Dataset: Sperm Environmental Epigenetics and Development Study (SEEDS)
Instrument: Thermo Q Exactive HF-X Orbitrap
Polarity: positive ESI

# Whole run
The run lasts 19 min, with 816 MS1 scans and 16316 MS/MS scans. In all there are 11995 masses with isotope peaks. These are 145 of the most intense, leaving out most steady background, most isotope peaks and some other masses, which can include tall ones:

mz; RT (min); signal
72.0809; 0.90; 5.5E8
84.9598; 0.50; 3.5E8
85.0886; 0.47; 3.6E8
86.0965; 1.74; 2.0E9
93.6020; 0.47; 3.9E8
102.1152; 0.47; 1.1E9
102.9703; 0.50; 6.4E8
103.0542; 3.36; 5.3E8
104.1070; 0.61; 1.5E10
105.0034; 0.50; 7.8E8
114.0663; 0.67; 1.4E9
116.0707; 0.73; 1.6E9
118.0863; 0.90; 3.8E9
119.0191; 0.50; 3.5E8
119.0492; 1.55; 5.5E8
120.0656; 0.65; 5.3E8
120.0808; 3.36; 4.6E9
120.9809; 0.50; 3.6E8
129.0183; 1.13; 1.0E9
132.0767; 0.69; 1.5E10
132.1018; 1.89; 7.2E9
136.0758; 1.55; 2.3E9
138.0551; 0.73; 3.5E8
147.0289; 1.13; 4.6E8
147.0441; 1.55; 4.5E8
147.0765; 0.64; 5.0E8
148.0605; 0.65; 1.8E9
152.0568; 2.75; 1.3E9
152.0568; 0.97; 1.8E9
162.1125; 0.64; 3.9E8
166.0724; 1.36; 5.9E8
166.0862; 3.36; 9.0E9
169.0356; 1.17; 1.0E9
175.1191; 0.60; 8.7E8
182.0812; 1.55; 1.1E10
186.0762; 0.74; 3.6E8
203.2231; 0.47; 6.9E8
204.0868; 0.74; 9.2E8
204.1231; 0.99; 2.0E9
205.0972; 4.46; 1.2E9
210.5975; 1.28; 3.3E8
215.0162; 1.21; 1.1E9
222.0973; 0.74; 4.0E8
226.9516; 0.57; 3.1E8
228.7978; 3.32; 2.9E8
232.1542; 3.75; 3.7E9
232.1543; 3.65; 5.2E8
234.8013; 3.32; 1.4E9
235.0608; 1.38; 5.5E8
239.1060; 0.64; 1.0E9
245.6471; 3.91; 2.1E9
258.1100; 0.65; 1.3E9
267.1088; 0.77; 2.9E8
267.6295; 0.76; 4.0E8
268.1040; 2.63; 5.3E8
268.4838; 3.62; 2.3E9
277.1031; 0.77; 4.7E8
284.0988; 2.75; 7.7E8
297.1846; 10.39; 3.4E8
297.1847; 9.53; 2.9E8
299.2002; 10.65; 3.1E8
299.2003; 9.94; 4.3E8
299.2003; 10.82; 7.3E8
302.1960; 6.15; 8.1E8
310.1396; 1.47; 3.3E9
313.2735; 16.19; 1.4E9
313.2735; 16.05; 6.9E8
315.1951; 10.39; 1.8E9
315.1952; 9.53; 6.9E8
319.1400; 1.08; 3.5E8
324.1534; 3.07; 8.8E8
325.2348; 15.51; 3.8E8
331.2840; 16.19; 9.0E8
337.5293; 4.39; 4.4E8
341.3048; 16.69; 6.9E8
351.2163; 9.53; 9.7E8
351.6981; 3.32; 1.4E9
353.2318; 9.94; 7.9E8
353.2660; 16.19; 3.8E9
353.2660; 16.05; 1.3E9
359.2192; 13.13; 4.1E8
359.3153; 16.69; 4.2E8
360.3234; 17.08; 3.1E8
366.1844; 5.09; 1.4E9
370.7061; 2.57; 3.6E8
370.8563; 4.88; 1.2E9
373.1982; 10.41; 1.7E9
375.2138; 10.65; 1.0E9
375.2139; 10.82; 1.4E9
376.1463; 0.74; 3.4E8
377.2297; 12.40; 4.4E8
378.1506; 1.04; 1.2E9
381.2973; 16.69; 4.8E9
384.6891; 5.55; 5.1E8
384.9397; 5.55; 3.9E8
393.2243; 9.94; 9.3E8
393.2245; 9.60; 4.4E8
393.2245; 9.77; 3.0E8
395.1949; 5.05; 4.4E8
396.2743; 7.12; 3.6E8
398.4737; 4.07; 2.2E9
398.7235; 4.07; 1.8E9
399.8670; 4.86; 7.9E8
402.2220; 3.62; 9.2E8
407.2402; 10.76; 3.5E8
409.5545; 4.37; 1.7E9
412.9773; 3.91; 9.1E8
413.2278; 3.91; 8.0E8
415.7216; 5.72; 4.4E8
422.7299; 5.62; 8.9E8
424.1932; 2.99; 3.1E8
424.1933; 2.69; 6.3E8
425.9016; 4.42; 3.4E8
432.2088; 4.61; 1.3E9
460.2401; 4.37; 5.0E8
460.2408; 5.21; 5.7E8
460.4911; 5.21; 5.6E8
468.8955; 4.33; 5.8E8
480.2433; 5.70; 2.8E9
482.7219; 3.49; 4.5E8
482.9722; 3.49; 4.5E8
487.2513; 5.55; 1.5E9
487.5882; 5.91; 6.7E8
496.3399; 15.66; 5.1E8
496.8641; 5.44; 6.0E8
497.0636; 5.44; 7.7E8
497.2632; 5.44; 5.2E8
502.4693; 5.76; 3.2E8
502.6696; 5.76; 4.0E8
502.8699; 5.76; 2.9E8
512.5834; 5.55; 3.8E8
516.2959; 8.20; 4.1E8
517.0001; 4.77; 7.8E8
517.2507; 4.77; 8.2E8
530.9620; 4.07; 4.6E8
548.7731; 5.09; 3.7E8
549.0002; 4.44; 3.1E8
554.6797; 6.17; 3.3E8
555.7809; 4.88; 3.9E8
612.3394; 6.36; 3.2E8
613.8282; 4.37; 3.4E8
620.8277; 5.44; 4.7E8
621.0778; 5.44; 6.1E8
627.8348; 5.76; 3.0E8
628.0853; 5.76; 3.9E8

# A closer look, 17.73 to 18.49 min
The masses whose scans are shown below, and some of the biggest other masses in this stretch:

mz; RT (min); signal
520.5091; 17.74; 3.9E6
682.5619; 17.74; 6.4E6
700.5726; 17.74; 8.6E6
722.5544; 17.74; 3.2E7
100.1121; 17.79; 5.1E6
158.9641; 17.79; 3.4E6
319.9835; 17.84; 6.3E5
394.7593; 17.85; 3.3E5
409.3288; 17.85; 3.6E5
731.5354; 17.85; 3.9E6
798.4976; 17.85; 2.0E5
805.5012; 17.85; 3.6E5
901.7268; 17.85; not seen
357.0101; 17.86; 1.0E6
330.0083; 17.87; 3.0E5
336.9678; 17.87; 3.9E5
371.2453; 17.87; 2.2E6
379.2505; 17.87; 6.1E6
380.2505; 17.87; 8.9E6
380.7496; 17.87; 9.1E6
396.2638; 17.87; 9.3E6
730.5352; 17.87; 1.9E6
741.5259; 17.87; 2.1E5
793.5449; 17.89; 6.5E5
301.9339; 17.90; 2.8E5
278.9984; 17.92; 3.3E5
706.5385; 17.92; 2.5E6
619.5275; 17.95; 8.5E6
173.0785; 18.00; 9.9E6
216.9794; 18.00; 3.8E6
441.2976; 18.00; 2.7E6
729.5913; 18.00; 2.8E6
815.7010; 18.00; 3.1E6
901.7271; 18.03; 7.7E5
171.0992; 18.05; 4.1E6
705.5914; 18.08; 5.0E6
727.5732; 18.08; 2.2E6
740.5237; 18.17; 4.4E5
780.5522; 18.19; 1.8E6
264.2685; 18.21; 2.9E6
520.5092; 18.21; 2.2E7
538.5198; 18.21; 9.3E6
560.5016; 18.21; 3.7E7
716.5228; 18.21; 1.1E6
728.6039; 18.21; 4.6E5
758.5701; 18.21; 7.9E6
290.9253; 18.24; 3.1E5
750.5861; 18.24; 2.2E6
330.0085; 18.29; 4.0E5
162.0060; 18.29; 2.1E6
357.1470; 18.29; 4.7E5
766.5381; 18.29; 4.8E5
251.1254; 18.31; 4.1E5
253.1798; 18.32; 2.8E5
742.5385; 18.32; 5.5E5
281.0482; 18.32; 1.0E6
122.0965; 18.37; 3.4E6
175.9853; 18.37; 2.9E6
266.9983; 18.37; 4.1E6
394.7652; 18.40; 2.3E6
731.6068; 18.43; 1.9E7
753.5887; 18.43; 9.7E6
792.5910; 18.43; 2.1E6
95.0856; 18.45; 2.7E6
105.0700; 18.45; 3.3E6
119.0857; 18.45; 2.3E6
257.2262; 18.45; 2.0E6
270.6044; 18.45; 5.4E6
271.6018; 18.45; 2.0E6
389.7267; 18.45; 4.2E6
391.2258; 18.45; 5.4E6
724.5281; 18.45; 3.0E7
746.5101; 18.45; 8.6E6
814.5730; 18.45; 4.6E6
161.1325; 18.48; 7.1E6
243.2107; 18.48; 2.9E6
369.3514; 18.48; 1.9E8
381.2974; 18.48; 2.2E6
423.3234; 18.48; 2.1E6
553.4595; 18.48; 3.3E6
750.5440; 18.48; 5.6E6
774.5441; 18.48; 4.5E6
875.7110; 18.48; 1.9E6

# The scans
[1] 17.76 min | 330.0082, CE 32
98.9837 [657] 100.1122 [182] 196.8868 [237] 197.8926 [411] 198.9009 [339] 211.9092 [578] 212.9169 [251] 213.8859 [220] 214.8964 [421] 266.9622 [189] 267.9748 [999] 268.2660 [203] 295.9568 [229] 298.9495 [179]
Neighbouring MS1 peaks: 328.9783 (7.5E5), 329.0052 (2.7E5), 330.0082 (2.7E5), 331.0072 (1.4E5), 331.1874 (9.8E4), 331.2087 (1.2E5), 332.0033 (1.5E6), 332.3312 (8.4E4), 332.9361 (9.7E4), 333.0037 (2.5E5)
Likely inorganic or metal-containing ion.

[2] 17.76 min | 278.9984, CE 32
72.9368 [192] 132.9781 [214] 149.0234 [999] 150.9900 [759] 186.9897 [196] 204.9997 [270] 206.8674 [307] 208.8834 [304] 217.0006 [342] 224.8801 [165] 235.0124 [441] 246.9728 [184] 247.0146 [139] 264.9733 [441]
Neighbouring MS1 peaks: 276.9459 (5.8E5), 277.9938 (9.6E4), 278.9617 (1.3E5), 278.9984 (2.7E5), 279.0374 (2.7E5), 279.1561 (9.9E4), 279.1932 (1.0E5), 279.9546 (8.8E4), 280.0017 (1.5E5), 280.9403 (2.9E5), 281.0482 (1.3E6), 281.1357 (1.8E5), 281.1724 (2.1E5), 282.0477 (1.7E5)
Likely inorganic or metal-containing ion. The spectrum may be mixed.

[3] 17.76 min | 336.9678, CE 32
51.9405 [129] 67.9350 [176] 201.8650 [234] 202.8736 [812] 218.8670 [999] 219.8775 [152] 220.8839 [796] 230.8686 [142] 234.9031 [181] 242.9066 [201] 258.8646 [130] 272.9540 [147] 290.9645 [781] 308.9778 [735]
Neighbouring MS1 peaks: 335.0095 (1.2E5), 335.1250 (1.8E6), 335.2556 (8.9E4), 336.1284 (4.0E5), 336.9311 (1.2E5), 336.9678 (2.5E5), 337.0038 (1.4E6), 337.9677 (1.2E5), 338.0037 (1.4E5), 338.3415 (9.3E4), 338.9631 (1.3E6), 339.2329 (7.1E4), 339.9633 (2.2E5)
Likely inorganic or metal-containing ion. The spectrum may be mixed.

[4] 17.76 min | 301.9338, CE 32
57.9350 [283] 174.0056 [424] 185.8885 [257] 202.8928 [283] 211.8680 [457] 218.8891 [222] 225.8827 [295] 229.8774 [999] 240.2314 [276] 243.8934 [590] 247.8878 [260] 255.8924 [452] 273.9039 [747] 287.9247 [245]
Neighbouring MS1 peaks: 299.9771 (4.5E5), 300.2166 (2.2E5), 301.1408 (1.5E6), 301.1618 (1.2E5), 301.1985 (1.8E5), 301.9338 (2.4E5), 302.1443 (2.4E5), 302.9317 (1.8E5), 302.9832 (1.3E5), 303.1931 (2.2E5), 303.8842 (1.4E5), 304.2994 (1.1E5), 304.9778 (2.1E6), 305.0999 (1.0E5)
Likely inorganic or metal-containing ion. The spectrum may be mixed.

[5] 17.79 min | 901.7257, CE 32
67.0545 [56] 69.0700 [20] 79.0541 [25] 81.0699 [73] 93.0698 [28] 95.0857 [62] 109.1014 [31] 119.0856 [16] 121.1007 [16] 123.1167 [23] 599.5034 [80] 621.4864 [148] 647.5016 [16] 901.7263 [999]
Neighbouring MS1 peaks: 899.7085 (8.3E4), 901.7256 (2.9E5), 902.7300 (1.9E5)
Best ion formula, uncertain: C57H98NaO6+.
Peak assignments:
- 67.0545 = C5H7+
- 69.0700 = C5H9+
- 79.0541 = C6H7+
- 81.0699 = C6H9+
- 93.0698 = C7H9+
- 95.0857 = C7H11+
- 109.1014 = C8H13+
- 119.0856 = C9H11+
- 121.1007 = C9H13+
- 123.1167 = C9H15+
- 901.7263 = C57H98NaO6+ precursor

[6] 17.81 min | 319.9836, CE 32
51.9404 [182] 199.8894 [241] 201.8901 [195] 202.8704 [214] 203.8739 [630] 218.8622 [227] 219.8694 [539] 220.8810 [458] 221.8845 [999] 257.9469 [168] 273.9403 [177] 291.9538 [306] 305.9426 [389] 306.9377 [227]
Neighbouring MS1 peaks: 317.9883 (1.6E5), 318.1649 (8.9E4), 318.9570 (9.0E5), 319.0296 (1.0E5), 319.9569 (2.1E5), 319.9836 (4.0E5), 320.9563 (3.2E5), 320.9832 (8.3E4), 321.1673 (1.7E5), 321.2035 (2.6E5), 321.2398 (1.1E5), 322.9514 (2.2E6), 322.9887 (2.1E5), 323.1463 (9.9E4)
Likely inorganic or metal-containing ion.

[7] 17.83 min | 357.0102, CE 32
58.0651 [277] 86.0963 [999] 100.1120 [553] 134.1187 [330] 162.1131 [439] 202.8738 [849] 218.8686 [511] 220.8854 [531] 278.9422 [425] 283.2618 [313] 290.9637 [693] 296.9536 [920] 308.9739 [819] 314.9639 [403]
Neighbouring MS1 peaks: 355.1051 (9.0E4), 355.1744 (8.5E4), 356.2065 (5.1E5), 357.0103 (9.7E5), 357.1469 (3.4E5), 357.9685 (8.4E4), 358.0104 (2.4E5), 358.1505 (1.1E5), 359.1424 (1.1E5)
Likely inorganic or metal-containing ion.

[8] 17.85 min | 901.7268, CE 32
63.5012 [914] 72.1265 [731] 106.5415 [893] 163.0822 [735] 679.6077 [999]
Ion formula C57H98NaO6+; adduct and structure open. A better scan would help confirm this. Much of the strong signal is not assigned to this ion.

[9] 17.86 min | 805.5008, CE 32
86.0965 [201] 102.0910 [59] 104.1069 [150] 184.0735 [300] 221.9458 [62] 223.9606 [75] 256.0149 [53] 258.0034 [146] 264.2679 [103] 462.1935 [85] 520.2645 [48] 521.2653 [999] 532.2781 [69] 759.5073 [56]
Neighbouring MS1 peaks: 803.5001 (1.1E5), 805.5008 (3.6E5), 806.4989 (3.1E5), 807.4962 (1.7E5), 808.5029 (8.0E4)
Fragments with one fitting formula: 104.1069 C5H14NO+, 102.0910 C5H12NO+, 86.0965 C5H12N+. Possible markers: 104.1069 (choline).

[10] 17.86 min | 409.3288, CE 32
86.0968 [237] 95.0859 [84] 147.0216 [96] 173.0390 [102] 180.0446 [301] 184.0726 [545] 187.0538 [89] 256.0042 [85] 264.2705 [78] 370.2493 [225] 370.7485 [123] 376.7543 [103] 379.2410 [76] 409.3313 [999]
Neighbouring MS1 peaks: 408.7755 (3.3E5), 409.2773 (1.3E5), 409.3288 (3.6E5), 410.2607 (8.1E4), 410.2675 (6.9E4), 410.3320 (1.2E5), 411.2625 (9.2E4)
Fragments with one fitting formula: 95.0859 C7H11+, 86.0968 C5H12N+. The spectrum may be mixed.

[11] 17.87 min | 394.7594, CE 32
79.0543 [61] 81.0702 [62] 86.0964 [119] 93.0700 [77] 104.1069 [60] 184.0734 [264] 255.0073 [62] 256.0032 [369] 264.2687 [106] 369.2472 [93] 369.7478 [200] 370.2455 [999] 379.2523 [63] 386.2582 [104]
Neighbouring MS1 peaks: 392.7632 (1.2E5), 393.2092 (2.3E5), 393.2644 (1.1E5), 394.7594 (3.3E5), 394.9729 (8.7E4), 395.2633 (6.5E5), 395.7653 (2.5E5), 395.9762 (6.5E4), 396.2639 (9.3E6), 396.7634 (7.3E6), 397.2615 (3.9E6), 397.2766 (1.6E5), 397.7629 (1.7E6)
Fragments with one fitting formula: 104.1069 C5H14NO+, 93.0700 C7H9+, 86.0964 C5H12N+, 81.0702 C6H9+, 79.0543 C6H7+. The spectrum may be mixed.

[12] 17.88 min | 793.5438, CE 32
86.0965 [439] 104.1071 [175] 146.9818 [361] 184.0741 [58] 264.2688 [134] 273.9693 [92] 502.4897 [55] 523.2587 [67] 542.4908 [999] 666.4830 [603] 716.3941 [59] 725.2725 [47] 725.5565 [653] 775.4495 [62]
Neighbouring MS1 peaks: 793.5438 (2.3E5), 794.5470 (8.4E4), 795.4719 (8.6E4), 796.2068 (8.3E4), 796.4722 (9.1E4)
Fragments with one fitting formula: 104.1071 C5H14NO+, 86.0965 C5H12N+. Possible markers: 104.1071 (choline).

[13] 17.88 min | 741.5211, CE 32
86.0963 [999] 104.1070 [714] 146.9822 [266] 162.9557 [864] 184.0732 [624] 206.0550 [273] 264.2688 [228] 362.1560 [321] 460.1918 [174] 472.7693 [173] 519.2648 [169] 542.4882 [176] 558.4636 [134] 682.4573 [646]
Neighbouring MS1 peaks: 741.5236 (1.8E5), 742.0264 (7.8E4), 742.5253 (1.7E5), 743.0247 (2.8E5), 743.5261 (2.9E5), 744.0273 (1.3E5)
Fragments with one fitting formula: 104.1070 C5H14NO+, 86.0963 C5H12N+. Possible markers: 104.1070 (choline).

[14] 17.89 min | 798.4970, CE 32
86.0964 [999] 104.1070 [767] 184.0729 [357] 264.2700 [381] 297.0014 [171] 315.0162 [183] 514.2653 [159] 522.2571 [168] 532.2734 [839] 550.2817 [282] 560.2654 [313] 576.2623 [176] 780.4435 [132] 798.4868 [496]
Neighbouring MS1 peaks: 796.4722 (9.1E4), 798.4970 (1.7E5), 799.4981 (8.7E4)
Fragments with one fitting formula: 104.1070 C5H14NO+, 86.0964 C5H12N+. Possible markers: 104.1070 (choline).

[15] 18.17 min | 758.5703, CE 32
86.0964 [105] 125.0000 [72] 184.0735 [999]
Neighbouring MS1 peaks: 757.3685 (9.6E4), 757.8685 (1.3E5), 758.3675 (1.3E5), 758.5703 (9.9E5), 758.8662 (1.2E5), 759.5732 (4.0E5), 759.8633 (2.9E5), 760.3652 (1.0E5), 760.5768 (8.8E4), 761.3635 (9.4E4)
Lipid PC 34:2 (C42H80NO8P, [M+H]+); chains and positions are not fixed.
Peak assignments:
- 86.0964 = C5H12N+
- 125.0000 = C2H6O4P+
- 184.0735 = C5H15NO4P+

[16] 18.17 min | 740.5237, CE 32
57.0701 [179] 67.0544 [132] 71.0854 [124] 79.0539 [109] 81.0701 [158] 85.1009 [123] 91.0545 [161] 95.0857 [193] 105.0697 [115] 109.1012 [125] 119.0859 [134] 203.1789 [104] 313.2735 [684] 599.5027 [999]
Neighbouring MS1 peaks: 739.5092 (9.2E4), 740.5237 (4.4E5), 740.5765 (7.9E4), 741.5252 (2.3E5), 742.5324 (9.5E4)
Ion formula C41H75NO8P+; adduct and structure open. Likely class: Glycerophospholipids.
Peak assignments:
- 57.0701 = C4H9+
- 67.0544 = C5H7+
- 71.0854 = C5H11+
- 79.0539 = C6H7+
- 81.0701 = C6H9+
- 85.1009 = C6H13+
- 91.0545 = C7H7+
- 95.0857 = C7H11+
- 105.0697 = C8H9+
- 109.1012 = C8H13+
- 119.0859 = C9H11+
- 203.1789 = C15H23+
- 313.2735 = C19H37O3+
- 599.5027 = C39H67O4+

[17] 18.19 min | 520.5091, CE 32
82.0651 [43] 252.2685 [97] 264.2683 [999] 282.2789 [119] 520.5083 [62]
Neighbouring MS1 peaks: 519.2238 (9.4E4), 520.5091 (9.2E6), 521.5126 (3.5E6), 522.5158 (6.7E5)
Level 3: Cer 18:1;O2/16:0 | C34H67NO3 | [M+H-H2O]+.
Peak assignments:
- 82.0651 = C5H8N+
- 252.2685 = C17H34N+
- 264.2683 = C18H34N+
- 282.2789 = C18H36NO+
- 520.5083 = C34H66NO2+ precursor

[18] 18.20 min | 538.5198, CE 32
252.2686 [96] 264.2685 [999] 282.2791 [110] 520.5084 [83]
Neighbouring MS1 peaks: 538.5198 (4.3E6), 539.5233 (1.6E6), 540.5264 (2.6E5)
Appears at about the same time as scan 17, and the two masses fit one molecule, C34H67NO3, as [M+H-H2O]+ there and [M+H]+ here. Level 3: Cer 18:1;O2/16:0 | C34H67NO3 | [M+H]+.
Peak assignments:
- 252.2686 = C17H34N+
- 264.2685 = C18H34N+
- 282.2791 = C18H36NO+
- 520.5084 = C34H66NO2+ (loss of H2O)

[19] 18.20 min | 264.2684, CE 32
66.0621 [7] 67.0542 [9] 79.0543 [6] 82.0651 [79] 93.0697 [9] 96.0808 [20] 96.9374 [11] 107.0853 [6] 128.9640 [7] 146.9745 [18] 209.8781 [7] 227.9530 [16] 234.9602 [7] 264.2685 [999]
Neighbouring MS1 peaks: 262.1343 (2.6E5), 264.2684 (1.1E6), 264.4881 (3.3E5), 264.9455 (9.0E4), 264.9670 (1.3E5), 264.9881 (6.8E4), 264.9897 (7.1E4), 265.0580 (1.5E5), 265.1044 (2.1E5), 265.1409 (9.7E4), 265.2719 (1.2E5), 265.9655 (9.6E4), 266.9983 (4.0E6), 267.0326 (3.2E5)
Comes out with scan 17, which has this ion among its fragments, so it may be a piece formed before the scan. From this scan alone: Ion formula C18H34N+; adduct and structure open. Possibly formed in the source.
Peak assignments:
- 67.0542 = C5H7+
- 79.0543 = C6H7+
- 82.0651 = C5H8N+
- 93.0697 = C7H9+
- 96.0808 = C6H10N+
- 107.0853 = C8H11+
- 264.2685 = C18H34N+ precursor

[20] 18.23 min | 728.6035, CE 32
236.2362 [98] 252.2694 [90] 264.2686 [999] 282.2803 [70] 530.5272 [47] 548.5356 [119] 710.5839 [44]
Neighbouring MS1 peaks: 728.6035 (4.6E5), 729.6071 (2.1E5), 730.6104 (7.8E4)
Lipid: HexCer 18:1;O2/18:0 (C42H81NO8, [M+H]+).
Peak assignments:
- 252.2694 = C17H34N+
- 264.2686 = C18H34N+
- 282.2803 = C18H36NO+

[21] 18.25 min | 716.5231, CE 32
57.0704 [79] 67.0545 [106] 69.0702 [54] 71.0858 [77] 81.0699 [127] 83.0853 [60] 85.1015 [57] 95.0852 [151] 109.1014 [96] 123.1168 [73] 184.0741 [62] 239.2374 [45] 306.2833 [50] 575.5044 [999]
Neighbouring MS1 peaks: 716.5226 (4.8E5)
Ion formula C39H75NO8P+; adduct and structure open. Likely class: Glycerophospholipids.
Peak assignments:
- 57.0704 = C4H9+
- 67.0545 = C5H7+
- 69.0702 = C5H9+
- 71.0858 = C5H11+
- 81.0699 = C6H9+
- 83.0853 = C6H11+
- 85.1015 = C6H13+
- 95.0852 = C7H11+
- 109.1014 = C8H13+
- 123.1168 = C9H15+
- 184.0741 = C5H15NO4P+
- 239.2374 = C16H31O+
- 575.5044 = C37H67O4+

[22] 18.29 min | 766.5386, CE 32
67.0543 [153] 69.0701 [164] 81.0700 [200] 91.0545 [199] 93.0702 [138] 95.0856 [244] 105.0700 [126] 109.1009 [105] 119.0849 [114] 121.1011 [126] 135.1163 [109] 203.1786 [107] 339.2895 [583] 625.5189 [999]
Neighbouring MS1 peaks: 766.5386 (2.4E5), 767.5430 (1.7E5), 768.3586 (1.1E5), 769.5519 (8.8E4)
Ion formula C43H77NO8P+; adduct and structure open. Likely class: Glycerophospholipids.
Peak assignments:
- 67.0543 = C5H7+
- 69.0701 = C5H9+
- 81.0700 = C6H9+
- 91.0545 = C7H7+
- 93.0702 = C7H9+
- 95.0856 = C7H11+
- 105.0700 = C8H9+
- 109.1009 = C8H13+
- 119.0849 = C9H11+
- 121.1011 = C9H13+
- 135.1163 = C10H15+
- 339.2895 = C21H39O3+
- 625.5189 = C41H69O4+

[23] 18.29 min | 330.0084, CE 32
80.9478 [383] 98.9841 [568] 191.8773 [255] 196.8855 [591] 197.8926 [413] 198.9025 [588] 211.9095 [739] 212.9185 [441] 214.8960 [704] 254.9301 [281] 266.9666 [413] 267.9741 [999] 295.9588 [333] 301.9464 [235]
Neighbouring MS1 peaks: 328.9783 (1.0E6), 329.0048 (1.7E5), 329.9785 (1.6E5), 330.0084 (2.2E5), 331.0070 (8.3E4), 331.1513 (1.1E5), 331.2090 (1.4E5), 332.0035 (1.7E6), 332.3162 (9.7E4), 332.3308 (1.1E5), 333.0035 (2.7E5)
Likely inorganic or metal-containing ion.

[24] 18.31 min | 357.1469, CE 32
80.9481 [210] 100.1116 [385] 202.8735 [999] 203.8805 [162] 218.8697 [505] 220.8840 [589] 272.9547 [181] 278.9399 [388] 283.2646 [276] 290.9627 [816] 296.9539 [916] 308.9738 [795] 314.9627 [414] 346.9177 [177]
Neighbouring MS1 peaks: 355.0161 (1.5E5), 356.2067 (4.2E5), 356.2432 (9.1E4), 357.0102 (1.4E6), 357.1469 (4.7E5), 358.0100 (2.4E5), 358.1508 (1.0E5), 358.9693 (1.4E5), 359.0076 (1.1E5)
Fragments with one fitting formula: 100.1116 C6H14N+. The spectrum may be mixed.

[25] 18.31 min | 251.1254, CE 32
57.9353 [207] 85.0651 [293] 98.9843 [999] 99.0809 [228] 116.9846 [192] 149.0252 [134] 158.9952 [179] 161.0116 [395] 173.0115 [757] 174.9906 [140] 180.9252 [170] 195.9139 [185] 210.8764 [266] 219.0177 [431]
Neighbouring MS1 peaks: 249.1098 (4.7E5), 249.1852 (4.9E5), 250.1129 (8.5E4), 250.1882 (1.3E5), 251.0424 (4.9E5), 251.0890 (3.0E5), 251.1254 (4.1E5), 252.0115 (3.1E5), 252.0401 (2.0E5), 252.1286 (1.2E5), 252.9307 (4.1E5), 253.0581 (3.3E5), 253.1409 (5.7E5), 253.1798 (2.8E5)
Fragments with one fitting formula: 99.0809 C6H11O+, 85.0651 C5H9O+. The spectrum may be mixed.

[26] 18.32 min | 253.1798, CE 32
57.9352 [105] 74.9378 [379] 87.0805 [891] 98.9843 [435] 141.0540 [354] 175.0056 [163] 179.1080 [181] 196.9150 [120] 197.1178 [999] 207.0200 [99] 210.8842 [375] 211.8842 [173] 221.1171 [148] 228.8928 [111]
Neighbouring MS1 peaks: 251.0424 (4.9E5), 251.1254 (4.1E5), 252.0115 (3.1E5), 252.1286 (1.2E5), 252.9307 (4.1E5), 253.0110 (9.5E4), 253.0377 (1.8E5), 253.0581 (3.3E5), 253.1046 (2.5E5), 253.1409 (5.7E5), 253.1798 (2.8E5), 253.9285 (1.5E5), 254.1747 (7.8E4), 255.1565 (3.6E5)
Likely formula C15H24O3 ([M+H]+, ion C15H25O3+). The spectrum may be mixed.
Peak assignments:
- 87.0805 = C5H11O+
- 141.0540 = C7H9O3+
- 197.1178 = C11H17O3+ (loss of C4H8)

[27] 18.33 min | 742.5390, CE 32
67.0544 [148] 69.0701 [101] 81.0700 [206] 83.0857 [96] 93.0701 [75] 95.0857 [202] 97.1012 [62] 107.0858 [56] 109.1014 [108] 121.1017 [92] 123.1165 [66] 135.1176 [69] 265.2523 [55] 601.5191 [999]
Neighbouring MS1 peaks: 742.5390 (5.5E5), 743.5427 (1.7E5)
PE 36:3, C41H76NO8P, [M+H]+; phosphatidylethanolamine by its class-specific fragments.
Peak assignments:
- 67.0544 = C5H7+
- 69.0701 = C5H9+
- 81.0700 = C6H9+
- 83.0857 = C6H11+
- 93.0701 = C7H9+
- 95.0857 = C7H11+
- 97.1012 = C7H13+
- 107.0858 = C8H11+
- 109.1014 = C8H13+
- 121.1017 = C9H13+
- 123.1165 = C9H15+
- 135.1176 = C10H15+
- 265.2523 = C18H33O+
- 601.5191 = C39H69O4+

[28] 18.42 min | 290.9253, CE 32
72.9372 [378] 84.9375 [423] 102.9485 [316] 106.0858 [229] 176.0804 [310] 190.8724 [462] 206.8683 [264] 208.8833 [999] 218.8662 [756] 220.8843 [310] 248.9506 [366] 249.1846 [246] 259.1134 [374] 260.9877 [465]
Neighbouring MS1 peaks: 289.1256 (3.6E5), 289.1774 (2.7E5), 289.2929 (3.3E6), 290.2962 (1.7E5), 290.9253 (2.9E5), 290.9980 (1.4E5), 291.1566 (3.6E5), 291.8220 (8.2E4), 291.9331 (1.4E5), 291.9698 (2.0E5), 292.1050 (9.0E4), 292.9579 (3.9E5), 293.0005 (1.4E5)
Likely inorganic or metal-containing ion. The spectrum may be mixed.

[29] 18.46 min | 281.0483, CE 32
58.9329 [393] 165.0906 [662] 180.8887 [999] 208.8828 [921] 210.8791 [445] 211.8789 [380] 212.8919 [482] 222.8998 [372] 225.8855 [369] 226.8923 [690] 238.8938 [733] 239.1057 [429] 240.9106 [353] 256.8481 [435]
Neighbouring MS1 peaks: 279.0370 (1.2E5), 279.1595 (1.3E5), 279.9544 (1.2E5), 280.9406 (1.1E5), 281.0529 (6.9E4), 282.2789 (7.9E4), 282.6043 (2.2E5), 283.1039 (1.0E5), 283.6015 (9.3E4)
Likely inorganic or metal-containing ion.

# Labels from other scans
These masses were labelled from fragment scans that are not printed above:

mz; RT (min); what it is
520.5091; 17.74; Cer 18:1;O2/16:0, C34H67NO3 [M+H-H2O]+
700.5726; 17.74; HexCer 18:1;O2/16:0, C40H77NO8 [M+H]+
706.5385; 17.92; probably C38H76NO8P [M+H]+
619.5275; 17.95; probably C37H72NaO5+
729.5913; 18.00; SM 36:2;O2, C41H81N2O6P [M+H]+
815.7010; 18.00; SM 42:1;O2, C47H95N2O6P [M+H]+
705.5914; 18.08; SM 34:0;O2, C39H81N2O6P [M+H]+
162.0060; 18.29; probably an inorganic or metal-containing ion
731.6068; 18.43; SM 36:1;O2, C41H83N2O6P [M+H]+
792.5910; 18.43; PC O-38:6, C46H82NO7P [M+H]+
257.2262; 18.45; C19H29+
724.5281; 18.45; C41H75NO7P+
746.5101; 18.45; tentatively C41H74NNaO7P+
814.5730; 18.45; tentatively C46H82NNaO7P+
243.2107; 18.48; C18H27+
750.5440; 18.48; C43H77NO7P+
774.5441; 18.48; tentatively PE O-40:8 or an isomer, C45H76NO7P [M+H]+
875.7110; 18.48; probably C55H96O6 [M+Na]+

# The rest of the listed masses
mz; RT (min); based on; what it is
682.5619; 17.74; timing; probably [M+H-H2O]+ of the molecule that gives 700.5726 (HexCer 18:1;O2/16:0)
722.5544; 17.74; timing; probably [M+Na]+ of the molecule that gives 700.5726 (HexCer 18:1;O2/16:0)
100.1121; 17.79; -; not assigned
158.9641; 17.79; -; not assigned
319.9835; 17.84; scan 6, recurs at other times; probably an inorganic or metal-containing ion (perhaps background, or a peak's tail)
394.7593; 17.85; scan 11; not assigned
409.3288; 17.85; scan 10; not assigned
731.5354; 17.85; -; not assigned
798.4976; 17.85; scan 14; not assigned
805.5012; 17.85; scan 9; not assigned
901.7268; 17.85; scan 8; probably C57H98NaO6+ (the spectrum may be mixed) (not in the survey scan, so doubtful)
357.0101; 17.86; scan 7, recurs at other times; probably an inorganic or metal-containing ion (perhaps background, or a peak's tail)
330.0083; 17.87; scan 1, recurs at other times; probably an inorganic or metal-containing ion (perhaps background, or a peak's tail)
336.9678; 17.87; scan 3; probably an inorganic or metal-containing ion
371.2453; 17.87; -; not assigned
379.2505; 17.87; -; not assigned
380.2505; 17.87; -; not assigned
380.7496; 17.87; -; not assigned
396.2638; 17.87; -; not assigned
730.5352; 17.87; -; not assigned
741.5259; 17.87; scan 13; not assigned
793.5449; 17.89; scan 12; not assigned
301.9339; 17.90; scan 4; probably an inorganic or metal-containing ion
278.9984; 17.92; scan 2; probably an inorganic or metal-containing ion
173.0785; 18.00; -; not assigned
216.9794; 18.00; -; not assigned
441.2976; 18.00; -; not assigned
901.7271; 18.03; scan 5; tentatively C57H98NaO6+
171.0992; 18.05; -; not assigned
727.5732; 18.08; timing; probably [M+Na]+ of the molecule that gives 705.5914 (SM 34:0;O2)
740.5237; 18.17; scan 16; C41H75NO8P+
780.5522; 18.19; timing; probably [M+Na]+ of the molecule that gives 758.5701 (PC 34:2)
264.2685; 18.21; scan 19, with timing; C18H34N+, probably an in-source fragment of the molecule that gives 538.5198 (Cer 18:1;O2/16:0)
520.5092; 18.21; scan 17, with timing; probably [M+H-H2O]+ of the molecule that gives 538.5198 (Cer 18:1;O2/16:0)
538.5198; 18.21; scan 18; Cer 18:1;O2/16:0, C34H67NO3 [M+H]+
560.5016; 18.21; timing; probably [M+Na]+ of the molecule that gives 538.5198 (Cer 18:1;O2/16:0)
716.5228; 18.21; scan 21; C39H75NO8P+
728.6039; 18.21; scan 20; HexCer 18:1;O2/18:0, C42H81NO8 [M+H]+
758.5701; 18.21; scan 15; PC 34:2, C42H80NO8P [M+H]+
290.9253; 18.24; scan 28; probably an inorganic or metal-containing ion
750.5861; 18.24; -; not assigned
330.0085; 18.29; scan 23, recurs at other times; probably an inorganic or metal-containing ion (perhaps background, or a peak's tail)
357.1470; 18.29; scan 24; not assigned
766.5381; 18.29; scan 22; C43H77NO8P+
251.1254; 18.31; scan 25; not assigned
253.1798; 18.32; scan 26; probably C15H24O3 [M+H]+ (the spectrum may be mixed)
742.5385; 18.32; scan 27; PE 36:3, C41H76NO8P [M+H]+
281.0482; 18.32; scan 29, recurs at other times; probably an inorganic or metal-containing ion (perhaps background, or a peak's tail)
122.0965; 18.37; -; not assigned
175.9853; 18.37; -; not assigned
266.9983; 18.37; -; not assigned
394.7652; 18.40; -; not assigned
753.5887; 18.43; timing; probably [M+Na]+ of the molecule that gives 731.6068 (SM 36:1;O2)
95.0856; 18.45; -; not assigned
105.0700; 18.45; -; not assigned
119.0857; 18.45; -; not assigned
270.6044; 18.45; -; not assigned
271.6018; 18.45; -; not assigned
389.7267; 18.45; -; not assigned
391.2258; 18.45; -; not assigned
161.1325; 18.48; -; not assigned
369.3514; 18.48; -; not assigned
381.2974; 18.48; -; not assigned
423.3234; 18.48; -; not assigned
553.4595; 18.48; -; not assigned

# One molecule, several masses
- At 17.74 min, 3 masses probably come from one molecule, HexCer 18:1;O2/16:0 (C40H77NO8): 700.5726 [M+H]+, 722.5544 [M+Na]+ and 682.5619 [M+H-H2O]+.
- At 18.08 min, 2 masses probably come from one molecule, SM 34:0;O2 (C39H81N2O6P): 705.5914 [M+H]+ and 727.5732 [M+Na]+.
- At 18.21 min, 4 masses probably come from one molecule, Cer 18:1;O2/16:0 (C34H67NO3): 538.5198 [M+H]+, 560.5016 [M+Na]+, 520.5092 [M+H-H2O]+ and 264.2685 fragment.
- At 18.21 min, 2 masses probably come from one molecule, PC 34:2 (C42H80NO8P): 758.5701 [M+H]+ and 780.5522 [M+Na]+.
- At 18.43 min, 2 masses probably come from one molecule, SM 36:1;O2 (C41H83N2O6P): 731.6068 [M+H]+ and 753.5887 [M+Na]+.